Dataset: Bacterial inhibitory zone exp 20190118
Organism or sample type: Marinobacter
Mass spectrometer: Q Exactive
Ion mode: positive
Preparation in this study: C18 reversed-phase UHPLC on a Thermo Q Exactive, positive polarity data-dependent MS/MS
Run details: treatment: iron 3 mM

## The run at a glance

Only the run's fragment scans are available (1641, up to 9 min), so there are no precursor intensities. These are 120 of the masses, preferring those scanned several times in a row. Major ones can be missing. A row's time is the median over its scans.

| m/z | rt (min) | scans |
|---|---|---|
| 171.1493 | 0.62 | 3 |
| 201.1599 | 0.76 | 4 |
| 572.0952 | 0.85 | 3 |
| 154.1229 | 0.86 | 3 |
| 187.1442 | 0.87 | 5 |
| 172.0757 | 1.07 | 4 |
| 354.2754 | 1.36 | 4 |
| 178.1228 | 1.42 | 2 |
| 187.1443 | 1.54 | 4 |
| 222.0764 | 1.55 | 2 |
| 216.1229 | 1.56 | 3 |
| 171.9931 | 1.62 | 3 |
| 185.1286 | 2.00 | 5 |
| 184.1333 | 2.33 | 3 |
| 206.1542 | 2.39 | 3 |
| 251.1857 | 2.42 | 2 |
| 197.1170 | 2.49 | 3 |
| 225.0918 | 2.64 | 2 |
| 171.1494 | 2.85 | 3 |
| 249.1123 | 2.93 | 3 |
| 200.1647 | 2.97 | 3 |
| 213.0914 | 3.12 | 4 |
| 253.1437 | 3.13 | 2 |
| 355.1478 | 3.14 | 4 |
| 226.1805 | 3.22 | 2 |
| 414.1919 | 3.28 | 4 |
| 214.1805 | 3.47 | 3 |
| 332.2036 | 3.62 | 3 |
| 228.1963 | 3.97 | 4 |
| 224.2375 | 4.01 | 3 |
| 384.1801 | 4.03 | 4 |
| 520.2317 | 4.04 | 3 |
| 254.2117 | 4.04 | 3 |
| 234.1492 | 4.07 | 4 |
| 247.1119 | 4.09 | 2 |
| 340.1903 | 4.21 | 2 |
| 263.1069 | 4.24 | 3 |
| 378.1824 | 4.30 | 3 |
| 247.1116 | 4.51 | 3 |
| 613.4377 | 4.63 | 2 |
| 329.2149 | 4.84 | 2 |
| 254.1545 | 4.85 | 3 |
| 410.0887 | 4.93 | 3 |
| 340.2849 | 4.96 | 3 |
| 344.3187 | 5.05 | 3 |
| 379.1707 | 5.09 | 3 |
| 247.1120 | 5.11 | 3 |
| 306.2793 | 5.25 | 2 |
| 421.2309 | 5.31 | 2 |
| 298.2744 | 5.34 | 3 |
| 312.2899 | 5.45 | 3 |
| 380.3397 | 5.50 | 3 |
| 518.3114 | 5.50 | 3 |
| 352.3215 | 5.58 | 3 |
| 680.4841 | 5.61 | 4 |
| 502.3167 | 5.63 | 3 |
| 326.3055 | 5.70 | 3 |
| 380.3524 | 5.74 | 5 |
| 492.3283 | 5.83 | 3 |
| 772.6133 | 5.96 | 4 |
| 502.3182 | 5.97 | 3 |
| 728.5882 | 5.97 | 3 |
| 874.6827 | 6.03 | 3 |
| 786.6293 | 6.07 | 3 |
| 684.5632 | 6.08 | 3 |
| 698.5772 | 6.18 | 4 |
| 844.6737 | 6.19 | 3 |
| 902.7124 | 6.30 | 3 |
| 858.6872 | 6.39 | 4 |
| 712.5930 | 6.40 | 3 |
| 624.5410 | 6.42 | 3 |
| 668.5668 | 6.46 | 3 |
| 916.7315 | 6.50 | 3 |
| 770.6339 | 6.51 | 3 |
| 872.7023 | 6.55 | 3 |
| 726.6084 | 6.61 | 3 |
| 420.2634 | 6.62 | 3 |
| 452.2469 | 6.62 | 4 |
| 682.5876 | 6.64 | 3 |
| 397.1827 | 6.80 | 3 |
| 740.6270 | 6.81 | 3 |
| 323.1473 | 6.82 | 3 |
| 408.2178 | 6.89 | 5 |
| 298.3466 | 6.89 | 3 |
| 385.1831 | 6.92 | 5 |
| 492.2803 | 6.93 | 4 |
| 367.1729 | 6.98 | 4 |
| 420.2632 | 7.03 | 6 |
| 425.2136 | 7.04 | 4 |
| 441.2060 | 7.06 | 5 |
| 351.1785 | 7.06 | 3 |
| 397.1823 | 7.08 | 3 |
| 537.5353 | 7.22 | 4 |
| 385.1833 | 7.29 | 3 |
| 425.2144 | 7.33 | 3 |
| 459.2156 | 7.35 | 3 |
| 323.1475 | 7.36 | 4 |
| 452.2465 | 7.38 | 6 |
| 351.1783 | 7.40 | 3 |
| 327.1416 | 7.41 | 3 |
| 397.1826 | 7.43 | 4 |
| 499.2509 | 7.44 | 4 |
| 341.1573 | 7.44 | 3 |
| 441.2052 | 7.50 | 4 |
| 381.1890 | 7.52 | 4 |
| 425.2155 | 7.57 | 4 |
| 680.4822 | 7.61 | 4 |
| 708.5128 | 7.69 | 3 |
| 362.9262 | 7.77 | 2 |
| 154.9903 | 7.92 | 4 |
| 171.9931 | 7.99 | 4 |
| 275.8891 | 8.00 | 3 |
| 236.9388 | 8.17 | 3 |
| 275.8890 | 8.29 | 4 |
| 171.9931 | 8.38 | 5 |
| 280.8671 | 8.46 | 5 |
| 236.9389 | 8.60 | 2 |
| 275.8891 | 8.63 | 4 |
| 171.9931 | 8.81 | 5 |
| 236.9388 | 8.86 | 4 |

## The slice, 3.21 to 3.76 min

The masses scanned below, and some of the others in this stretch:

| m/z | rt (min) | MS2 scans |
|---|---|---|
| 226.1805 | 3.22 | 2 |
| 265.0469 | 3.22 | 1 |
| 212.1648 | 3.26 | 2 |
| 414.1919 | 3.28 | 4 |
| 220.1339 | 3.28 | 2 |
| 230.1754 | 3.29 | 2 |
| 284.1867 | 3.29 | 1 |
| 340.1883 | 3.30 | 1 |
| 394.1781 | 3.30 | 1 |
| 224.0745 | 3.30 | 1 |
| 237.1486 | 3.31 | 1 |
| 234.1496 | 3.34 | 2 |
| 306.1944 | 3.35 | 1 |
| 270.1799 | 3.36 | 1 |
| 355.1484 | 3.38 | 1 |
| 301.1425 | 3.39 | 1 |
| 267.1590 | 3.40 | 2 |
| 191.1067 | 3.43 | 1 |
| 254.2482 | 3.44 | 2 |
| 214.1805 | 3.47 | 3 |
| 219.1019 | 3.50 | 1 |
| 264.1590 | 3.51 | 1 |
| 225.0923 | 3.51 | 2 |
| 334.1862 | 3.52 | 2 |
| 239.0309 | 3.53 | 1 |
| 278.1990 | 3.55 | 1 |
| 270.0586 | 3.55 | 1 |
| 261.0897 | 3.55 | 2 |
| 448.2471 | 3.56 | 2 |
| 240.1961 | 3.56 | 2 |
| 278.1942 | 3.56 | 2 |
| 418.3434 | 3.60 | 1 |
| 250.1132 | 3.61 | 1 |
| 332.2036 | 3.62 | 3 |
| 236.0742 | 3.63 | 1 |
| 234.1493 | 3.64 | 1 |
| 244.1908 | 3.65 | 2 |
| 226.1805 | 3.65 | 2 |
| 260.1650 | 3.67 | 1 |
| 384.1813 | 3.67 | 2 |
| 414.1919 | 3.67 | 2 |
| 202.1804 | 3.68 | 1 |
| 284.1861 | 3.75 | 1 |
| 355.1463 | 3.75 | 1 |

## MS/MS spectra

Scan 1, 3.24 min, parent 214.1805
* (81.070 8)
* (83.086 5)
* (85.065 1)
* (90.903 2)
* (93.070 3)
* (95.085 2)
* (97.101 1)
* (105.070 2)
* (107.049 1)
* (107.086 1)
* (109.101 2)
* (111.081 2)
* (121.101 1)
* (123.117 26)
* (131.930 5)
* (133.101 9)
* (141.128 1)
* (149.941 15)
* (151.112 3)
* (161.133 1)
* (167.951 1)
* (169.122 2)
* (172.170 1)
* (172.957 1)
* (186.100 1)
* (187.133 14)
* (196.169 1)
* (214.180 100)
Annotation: The ion is C12H24NO2+.
Assigned peaks: 81.070 C6H9+; 83.086 C6H11+; 93.070 C7H9+; 95.085 C7H11+; 105.070 C8H9+; 107.086 C8H11+; 109.101 C8H13+; 111.081 C7H11O+; 123.117 C9H15+ (C3H9NO2 lost); 133.101 C10H13+; 151.112 C10H15O+; 169.122 C10H17O2+ (C2H7N lost); 196.169 C12H22NO+ (H2O lost); 214.180 C12H24NO2+ (precursor)

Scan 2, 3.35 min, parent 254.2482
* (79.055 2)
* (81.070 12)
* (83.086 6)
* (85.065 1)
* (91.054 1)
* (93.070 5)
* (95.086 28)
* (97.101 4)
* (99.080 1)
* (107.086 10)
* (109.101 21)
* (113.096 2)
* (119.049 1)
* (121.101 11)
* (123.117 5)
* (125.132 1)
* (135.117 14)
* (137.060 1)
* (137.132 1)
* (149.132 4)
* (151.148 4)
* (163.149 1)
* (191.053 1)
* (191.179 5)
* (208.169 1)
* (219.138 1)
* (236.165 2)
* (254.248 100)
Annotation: The ion is C16H32NO+.
Possible structures for C16H28O [M+NH4]+ (probability): 3-methoxy-3,7,11-trimethyldodeca-1,6,10-triene, C=CC(C)(CCC=C(C)CCC=C(C)C)OC, p=19%; 1-methoxy-3,7,11-trimethyldodeca-2,6,10-triene, COCC=C(C)CCC=C(C)CCC=C(C)C, p=5%; other, p=76%
Assigned peaks: 79.055 C6H7+; 81.070 C6H9+; 83.086 C6H11+; 85.065 C5H9O+; 93.070 C7H9+; 95.086 C7H11+; 97.101 C7H13+; 99.080 C6H11O+; 107.086 C8H11+; 109.101 C8H13+; 113.096 C7H13O+; 121.101 C9H13+; 123.117 C9H15+; 135.117 C10H15+; 151.148 C11H19+; 191.179 C14H23+; 254.248 C16H32NO+ (precursor)

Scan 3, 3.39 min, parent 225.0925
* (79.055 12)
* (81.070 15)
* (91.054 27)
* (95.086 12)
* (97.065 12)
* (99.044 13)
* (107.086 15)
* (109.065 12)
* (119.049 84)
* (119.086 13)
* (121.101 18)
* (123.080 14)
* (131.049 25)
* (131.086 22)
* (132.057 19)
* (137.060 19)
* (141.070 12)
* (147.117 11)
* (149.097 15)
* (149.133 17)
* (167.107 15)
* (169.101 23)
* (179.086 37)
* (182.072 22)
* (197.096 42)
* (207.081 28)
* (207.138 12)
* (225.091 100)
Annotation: The ion is C15H13O2+. May be an in-source fragment.
Assigned peaks: 79.055 C6H7+; 91.054 C7H7+; 99.044 C5H7O2+; 109.065 C7H9O+; 119.049 C8H7O+; 131.049 C9H7O+ (C6H6O lost); 132.057 C9H8O+•; 137.060 C8H9O2+ (C7H4 lost); 141.070 C11H9+ (C4H4O2 lost); 169.101 C13H13+ (C2O2 lost); 179.086 C14H11+ (CH2O2 lost); 182.072 C13H10O+•; 197.096 C14H13O+ (CO lost); 207.081 C15H11O+ (H2O lost); 225.091 C15H13O2+ (precursor)

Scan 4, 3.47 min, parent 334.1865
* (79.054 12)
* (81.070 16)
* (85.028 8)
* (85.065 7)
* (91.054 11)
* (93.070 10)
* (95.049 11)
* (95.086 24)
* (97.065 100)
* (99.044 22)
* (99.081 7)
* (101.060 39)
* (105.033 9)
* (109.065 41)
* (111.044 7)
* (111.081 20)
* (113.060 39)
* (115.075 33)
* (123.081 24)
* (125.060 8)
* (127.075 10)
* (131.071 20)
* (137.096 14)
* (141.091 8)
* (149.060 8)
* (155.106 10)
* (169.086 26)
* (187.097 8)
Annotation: C15H28NO7+; most likely C15H24O7 as [M+NH4]+. No structure assigned.
Assigned peaks: 79.054 C6H7+; 81.070 C6H9+; 85.028 C4H5O2+; 85.065 C5H9O+; 91.054 C7H7+; 93.070 C7H9+; 95.049 C6H7O+; 95.086 C7H11+; 97.065 C6H9O+; 99.044 C5H7O2+; 99.081 C6H11O+; 101.060 C5H9O2+; 105.033 C7H5O+; 109.065 C7H9O+; 111.044 C6H7O2+; 111.081 C7H11O+; 113.060 C6H9O2+; 115.075 C6H11O2+; 125.060 C7H9O2+; 127.075 C7H11O2+; 131.071 C6H11O3+; 137.096 C9H13O+; 141.091 C8H13O2+; 149.060 C9H9O2+; 155.106 C9H15O2+; 169.086 C9H13O3+; 187.097 C9H15O4+

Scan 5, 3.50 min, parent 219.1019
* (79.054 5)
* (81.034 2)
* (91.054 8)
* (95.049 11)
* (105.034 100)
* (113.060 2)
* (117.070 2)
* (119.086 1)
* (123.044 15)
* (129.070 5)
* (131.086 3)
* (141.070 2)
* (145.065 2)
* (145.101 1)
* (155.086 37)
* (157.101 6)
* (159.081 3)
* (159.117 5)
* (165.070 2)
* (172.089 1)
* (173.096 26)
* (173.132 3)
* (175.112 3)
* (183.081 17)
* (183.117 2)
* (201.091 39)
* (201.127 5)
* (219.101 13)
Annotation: The ion is C13H15O3+.
Assigned peaks: 79.054 C6H7+; 91.054 C7H7+; 95.049 C6H7O+; 105.034 C7H5O+; 123.044 C7H7O2+ (C6H8O lost); 129.070 C10H9+ (C3H6O3 lost); 155.086 C12H11+ (CH2O2 + H2O lost); 157.101 C12H13+ (CH2O3 lost); 173.096 C12H13O+ (CH2O2 lost); 183.081 C13H11O+ (2 H2O lost); 201.091 C13H13O2+ (H2O lost); 219.101 C13H15O3+ (precursor)

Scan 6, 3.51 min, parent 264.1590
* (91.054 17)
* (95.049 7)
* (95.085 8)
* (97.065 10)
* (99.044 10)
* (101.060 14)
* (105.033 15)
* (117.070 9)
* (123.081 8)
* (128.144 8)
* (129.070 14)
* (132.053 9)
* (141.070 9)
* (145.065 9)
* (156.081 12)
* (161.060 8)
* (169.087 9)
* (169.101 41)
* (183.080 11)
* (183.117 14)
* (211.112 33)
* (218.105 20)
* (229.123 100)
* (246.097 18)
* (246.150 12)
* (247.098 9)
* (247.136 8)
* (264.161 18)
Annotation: C15H22NO3+; most likely C15H18O3 as [M+NH4]+. No structure assigned.
Assigned peaks: 91.054 C7H7+; 95.049 C6H7O+; 95.085 C7H11+; 97.065 C6H9O+; 99.044 C5H7O2+; 101.060 C5H9O2+; 105.033 C7H5O+; 117.070 C9H9+; 129.070 C10H9+; 141.070 C11H9+; 145.065 C10H9O+; 161.060 C10H9O2+; 169.101 C13H13+; 183.080 C13H11O+; 183.117 C14H15+; 211.112 C15H15O+ (2 H2O + NH3 lost); 229.123 C15H17O2+ (H2O + NH3 lost); 246.150 C15H20NO2+ (H2O lost); 264.161 C15H22NO3+ (precursor)

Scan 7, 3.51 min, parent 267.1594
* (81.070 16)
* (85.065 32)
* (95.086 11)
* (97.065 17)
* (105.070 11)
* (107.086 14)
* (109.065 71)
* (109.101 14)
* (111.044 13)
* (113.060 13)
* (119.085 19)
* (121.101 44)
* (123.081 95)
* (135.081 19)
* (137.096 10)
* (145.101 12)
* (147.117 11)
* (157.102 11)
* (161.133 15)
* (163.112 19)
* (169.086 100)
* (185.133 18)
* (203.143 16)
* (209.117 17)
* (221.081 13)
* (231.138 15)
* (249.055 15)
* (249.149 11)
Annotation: The ion is C15H23O4+.
Assigned peaks: 81.070 C6H9+; 85.065 C5H9O+; 95.086 C7H11+; 97.065 C6H9O+; 105.070 C8H9+; 107.086 C8H11+; 109.065 C7H9O+; 109.101 C8H13+; 111.044 C6H7O2+; 113.060 C6H9O2+; 119.085 C9H11+; 121.101 C9H13+; 135.081 C9H11O+; 137.096 C9H13O+; 145.101 C11H13+; 147.117 C11H15+; 157.102 C12H13+; 161.133 C12H17+; 163.112 C11H15O+; 169.086 C9H13O3+ (C6H10O lost); 185.133 C14H17+; 203.143 C14H19O+ (CH2O2 + H2O lost); 209.117 C12H17O3+ (C3H6O lost); 231.138 C15H19O2+ (2 H2O lost); 249.149 C15H21O3+ (H2O lost)

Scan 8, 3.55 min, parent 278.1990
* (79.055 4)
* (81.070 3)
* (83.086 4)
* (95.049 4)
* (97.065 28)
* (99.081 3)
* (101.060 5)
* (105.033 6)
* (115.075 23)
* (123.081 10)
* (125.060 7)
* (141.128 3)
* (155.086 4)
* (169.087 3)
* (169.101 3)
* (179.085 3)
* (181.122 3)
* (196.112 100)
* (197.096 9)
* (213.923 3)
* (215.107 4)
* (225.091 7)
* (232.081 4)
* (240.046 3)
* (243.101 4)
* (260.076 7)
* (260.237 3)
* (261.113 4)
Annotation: No confident formula. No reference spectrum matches.

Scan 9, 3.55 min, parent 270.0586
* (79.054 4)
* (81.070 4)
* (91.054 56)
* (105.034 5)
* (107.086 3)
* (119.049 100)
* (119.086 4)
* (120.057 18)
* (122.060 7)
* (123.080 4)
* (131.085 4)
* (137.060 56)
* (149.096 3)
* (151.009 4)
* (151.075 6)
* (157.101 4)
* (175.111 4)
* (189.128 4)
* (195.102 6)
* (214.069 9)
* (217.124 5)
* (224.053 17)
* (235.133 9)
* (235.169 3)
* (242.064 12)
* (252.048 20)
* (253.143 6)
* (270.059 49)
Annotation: C15H12NO2S+; most likely C15H11NO2S as [M+H]+. No structure assigned.
Possible structures for C15H11NO2S [M+H]+ (probability): O=C(COc1nc2ccccc2s1)c1ccccc1 (in silico), p=9%; 3-phenacyl-1,3-benzothiazol-2-one, O=C(Cn1c(=O)sc2ccccc21)c1ccccc1, p=5%; other, p=86%
Assigned peaks: 79.054 C6H7+; 91.054 C7H7+; 105.034 C7H5O+; 119.049 C8H7O+; 120.057 C8H8O+•; 122.060 C7H8NO+; 214.069 C13H12NS+ (C2O2 lost); 224.053 C14H10NS+ (CH2O2 lost); 242.064 C14H12NOS+ (CO lost); 252.048 C15H10NOS+ (H2O lost); 270.059 C15H12NO2S+ (precursor)

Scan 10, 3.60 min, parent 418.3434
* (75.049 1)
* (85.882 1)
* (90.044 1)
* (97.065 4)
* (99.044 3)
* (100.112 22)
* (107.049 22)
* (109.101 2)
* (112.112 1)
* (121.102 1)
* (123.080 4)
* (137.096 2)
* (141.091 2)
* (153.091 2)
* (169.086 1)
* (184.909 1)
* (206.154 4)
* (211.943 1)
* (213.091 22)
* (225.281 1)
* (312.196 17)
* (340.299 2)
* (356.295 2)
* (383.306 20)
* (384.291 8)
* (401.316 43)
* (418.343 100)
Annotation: The ion is C25H44N3O2+.
Assigned peaks: 97.065 C6H9O+; 99.044 C5H7O2+; 100.112 C6H14N+; 107.049 C7H7O+; 206.154 C13H20NO+; 213.091 C14H13O2+; 340.299 C24H38N+ (CH6N2O2 lost); 356.295 C24H38NO+ (CH6N2O lost); 383.306 C25H39N2O+ (H2O + NH3 lost); 401.316 C25H41N2O2+ (NH3 lost); 418.343 C25H44N3O2+ (precursor)

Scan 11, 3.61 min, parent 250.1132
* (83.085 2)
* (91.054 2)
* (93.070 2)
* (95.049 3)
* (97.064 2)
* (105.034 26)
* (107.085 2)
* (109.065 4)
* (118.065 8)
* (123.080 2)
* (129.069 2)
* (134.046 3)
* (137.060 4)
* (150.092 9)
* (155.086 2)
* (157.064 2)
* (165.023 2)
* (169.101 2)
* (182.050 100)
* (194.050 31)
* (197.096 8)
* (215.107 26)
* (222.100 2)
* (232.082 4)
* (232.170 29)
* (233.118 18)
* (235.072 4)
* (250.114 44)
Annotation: Neutral losses: C4H8 to 194.050, C5H8 to 182.050. No confident formula. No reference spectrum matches.

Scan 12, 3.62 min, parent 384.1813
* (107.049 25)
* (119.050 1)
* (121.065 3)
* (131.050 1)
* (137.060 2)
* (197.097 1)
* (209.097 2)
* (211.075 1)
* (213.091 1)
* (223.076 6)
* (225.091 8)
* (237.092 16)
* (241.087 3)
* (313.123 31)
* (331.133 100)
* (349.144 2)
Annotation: The ion is C22H26NO5+.
Assigned peaks: 107.049 C7H7O+; 223.076 C15H11O2+; 225.091 C15H13O2+; 237.092 C16H13O2+; 313.123 C22H17O2+; 331.133 C22H19O3+ (2 H2O + NH3 lost)

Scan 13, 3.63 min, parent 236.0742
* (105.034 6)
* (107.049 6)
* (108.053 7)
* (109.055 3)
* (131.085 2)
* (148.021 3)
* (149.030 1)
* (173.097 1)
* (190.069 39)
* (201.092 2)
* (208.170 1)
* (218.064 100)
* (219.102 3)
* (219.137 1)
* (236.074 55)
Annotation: C12H14NO2S+; most likely C12H13NO2S as [M+H]+. No structure assigned. Likely class: Benzothiazoles.
Possible structures for C12H13NO2S [M+H]+ (probability): 5-(1,3-benzothiazol-2-yl)pentanoic acid, O=C(O)CCCCc1nc2ccccc2s1, p=39%; other, p=61%
Assigned peaks: 105.034 C7H5O+; 107.049 C7H7O+; 190.069 C11H12NS+ (CH2O2 lost); 218.064 C12H12NOS+ (H2O lost); 236.074 C12H14NO2S+ (precursor)

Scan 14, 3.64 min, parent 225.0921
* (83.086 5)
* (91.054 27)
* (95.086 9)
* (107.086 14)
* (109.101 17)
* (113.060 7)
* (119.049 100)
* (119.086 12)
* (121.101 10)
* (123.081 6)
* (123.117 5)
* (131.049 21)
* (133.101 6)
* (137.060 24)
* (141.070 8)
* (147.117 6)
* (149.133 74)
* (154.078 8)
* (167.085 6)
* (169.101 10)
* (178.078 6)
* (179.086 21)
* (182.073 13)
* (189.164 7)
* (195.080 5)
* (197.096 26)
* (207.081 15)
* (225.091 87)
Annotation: The ion is C15H13O2+. May be an in-source fragment.
Assigned peaks: 91.054 C7H7+; 119.049 C8H7O+; 131.049 C9H7O+ (C6H6O lost); 137.060 C8H9O2+ (C7H4 lost); 141.070 C11H9+ (C4H4O2 lost); 167.085 C13H11+ (C2H2O2 lost); 169.101 C13H13+ (C2O2 lost); 179.086 C14H11+ (CH2O2 lost); 182.073 C13H10O+•; 195.080 C14H11O+ (CH2O lost); 197.096 C14H13O+ (CO lost); 207.081 C15H11O+ (H2O lost); 225.091 C15H13O2+ (precursor)

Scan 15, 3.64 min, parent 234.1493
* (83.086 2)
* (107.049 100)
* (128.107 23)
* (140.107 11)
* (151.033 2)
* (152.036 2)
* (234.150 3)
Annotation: The ion is C14H20NO2+.
Assigned peaks: 107.049 C7H7O+; 128.107 C7H14NO+; 140.107 C8H14NO+ (C6H6O lost); 234.150 C14H20NO2+ (precursor)

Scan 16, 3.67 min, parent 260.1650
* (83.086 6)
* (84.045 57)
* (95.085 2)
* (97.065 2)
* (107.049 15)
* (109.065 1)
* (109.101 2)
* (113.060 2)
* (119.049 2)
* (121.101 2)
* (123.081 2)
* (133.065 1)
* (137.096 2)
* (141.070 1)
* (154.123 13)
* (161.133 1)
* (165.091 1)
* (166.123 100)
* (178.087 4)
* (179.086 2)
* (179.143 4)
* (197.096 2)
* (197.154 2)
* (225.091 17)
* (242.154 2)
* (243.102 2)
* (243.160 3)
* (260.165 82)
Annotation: The ion is C16H22NO2+.
Assigned peaks: 83.086 C6H11+; 84.045 C4H6NO+; 107.049 C7H7O+; 154.123 C9H16NO+; 166.123 C10H16NO+ (C6H6O lost); 260.165 C16H22NO2+ (precursor)

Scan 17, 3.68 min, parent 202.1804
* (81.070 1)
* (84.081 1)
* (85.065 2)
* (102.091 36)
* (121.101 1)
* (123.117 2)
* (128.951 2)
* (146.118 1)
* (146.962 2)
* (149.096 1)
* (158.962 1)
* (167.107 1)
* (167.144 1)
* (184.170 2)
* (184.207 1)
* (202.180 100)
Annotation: [M+H]+ of 4-Hydroxy-1-(2-hydroxyethyl)-2,2,6,6-tetramethylpiperidine (C11H23NO2); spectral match. CC1(C)CC(O)CC(C)(C)N1CCO.
Assigned peaks: 81.070 C6H9+; 84.081 C5H10N+ tetrahydropyridinium (piperidine type); 85.065 C5H9O+; 102.091 C5H12NO+; 123.117 C9H15+; 146.118 C7H16NO2+ (C4H8 lost); 202.180 C11H24NO2+ (precursor)

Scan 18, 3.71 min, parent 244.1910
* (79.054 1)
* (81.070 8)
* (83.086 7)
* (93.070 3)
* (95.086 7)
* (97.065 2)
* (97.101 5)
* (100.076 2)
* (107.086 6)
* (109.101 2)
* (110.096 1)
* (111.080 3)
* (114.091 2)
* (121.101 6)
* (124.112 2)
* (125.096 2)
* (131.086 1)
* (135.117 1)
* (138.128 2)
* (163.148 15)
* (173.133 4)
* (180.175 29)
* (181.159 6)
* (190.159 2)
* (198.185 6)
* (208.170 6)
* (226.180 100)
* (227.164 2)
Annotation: C13H26NO3+; most likely C13H25NO3 as [M+H]+. No structure assigned. Likely class: Fatty Acyls.
Possible structures for C13H25NO3 [M+H]+ (probability): 13-amino-13-oxotridecanoic acid, NC(=O)CCCCCCCCCCCC(=O)O (in silico), p=21%; other, p=79%
Assigned peaks: 81.070 C6H9+; 83.086 C6H11+; 95.086 C7H11+; 97.101 C7H13+; 107.086 C8H11+; 121.101 C9H13+; 163.148 C12H19+; 173.133 C13H17+; 180.175 C12H22N+ (CH2O2 + H2O lost); 181.159 C12H21O+ (CH5NO2 lost); 198.185 C12H24NO+ (CH2O2 lost); 208.170 C13H22NO+ (2 H2O lost); 226.180 C13H24NO2+ (H2O lost)

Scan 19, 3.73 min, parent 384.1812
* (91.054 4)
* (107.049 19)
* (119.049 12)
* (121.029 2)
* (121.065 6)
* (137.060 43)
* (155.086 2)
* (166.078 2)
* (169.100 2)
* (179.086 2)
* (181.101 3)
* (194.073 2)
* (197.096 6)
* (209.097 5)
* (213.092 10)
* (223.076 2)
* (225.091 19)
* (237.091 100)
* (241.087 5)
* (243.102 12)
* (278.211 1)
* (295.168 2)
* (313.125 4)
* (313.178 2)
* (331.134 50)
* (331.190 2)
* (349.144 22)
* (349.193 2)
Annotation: The ion is C22H26NO5+.
Assigned peaks: 107.049 C7H7O+; 119.049 C8H7O+; 121.065 C8H9O+; 137.060 C8H9O2+; 197.096 C14H13O+; 209.097 C15H13O+; 213.092 C14H13O2+; 225.091 C15H13O2+; 237.091 C16H13O2+; 241.087 C15H13O3+; 243.102 C15H15O3+; 331.134 C22H19O3+ (2 H2O + NH3 lost); 349.144 C22H21O4+ (H2O + NH3 lost)

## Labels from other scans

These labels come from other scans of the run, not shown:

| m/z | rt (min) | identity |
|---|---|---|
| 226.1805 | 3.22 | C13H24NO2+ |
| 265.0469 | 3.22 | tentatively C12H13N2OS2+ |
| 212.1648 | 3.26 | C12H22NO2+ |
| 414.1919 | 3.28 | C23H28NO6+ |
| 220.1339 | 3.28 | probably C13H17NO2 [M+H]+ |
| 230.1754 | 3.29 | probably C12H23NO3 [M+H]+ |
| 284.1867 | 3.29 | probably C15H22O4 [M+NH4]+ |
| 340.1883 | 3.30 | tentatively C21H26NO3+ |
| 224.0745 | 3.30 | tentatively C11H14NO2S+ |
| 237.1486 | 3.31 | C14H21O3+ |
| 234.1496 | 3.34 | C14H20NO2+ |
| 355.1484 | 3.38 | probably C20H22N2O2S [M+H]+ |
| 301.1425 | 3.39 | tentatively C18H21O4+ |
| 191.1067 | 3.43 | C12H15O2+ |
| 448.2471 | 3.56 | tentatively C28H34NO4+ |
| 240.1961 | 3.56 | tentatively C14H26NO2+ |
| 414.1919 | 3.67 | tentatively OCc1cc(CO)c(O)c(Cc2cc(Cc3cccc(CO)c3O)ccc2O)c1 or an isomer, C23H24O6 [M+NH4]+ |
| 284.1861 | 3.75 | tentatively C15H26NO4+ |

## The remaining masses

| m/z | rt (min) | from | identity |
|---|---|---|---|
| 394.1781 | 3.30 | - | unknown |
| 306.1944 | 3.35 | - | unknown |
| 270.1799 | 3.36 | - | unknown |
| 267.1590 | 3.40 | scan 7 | C15H23O4+ |
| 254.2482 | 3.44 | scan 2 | C16H32NO+ |
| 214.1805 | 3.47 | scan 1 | C12H24NO2+ |
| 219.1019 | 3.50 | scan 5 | C13H15O3+ |
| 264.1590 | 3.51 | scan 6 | probably C15H18O3 [M+NH4]+ |
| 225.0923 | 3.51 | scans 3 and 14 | probably C15H13O2+ |
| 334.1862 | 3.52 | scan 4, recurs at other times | probably C15H24O7 [M+NH4]+ (perhaps background, or a peak's tail) |
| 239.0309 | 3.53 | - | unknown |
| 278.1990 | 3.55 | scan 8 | unknown |
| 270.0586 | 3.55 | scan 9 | probably C15H11NO2S [M+H]+ |
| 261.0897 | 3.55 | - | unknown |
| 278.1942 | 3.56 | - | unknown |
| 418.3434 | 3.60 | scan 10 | C25H44N3O2+ |
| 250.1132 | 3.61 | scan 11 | unknown |
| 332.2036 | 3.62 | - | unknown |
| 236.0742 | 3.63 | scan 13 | probably C12H13NO2S [M+H]+ |
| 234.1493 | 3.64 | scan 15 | C14H20NO2+ |
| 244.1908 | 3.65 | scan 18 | probably C13H25NO3 [M+H]+ |
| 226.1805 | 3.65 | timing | probably [M+H-H2O]+ of the molecule that gives 244.1908 (C13H25NO3) |
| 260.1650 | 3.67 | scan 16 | C16H22NO2+ |
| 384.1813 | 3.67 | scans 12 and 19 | C22H26NO5+ |
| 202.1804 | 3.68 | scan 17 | putatively 4-Hydroxy-1-(2-hydroxyethyl)-2,2,6,6-tetramethylpiperidine, C11H23NO2 [M+H]+, usually a lab contaminant |
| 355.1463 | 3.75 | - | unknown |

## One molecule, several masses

- At 3.65 min, 2 masses probably come from one molecule, C13H25NO3: 244.1908 [M+H]+ and 226.1805 [M+H-H2O]+.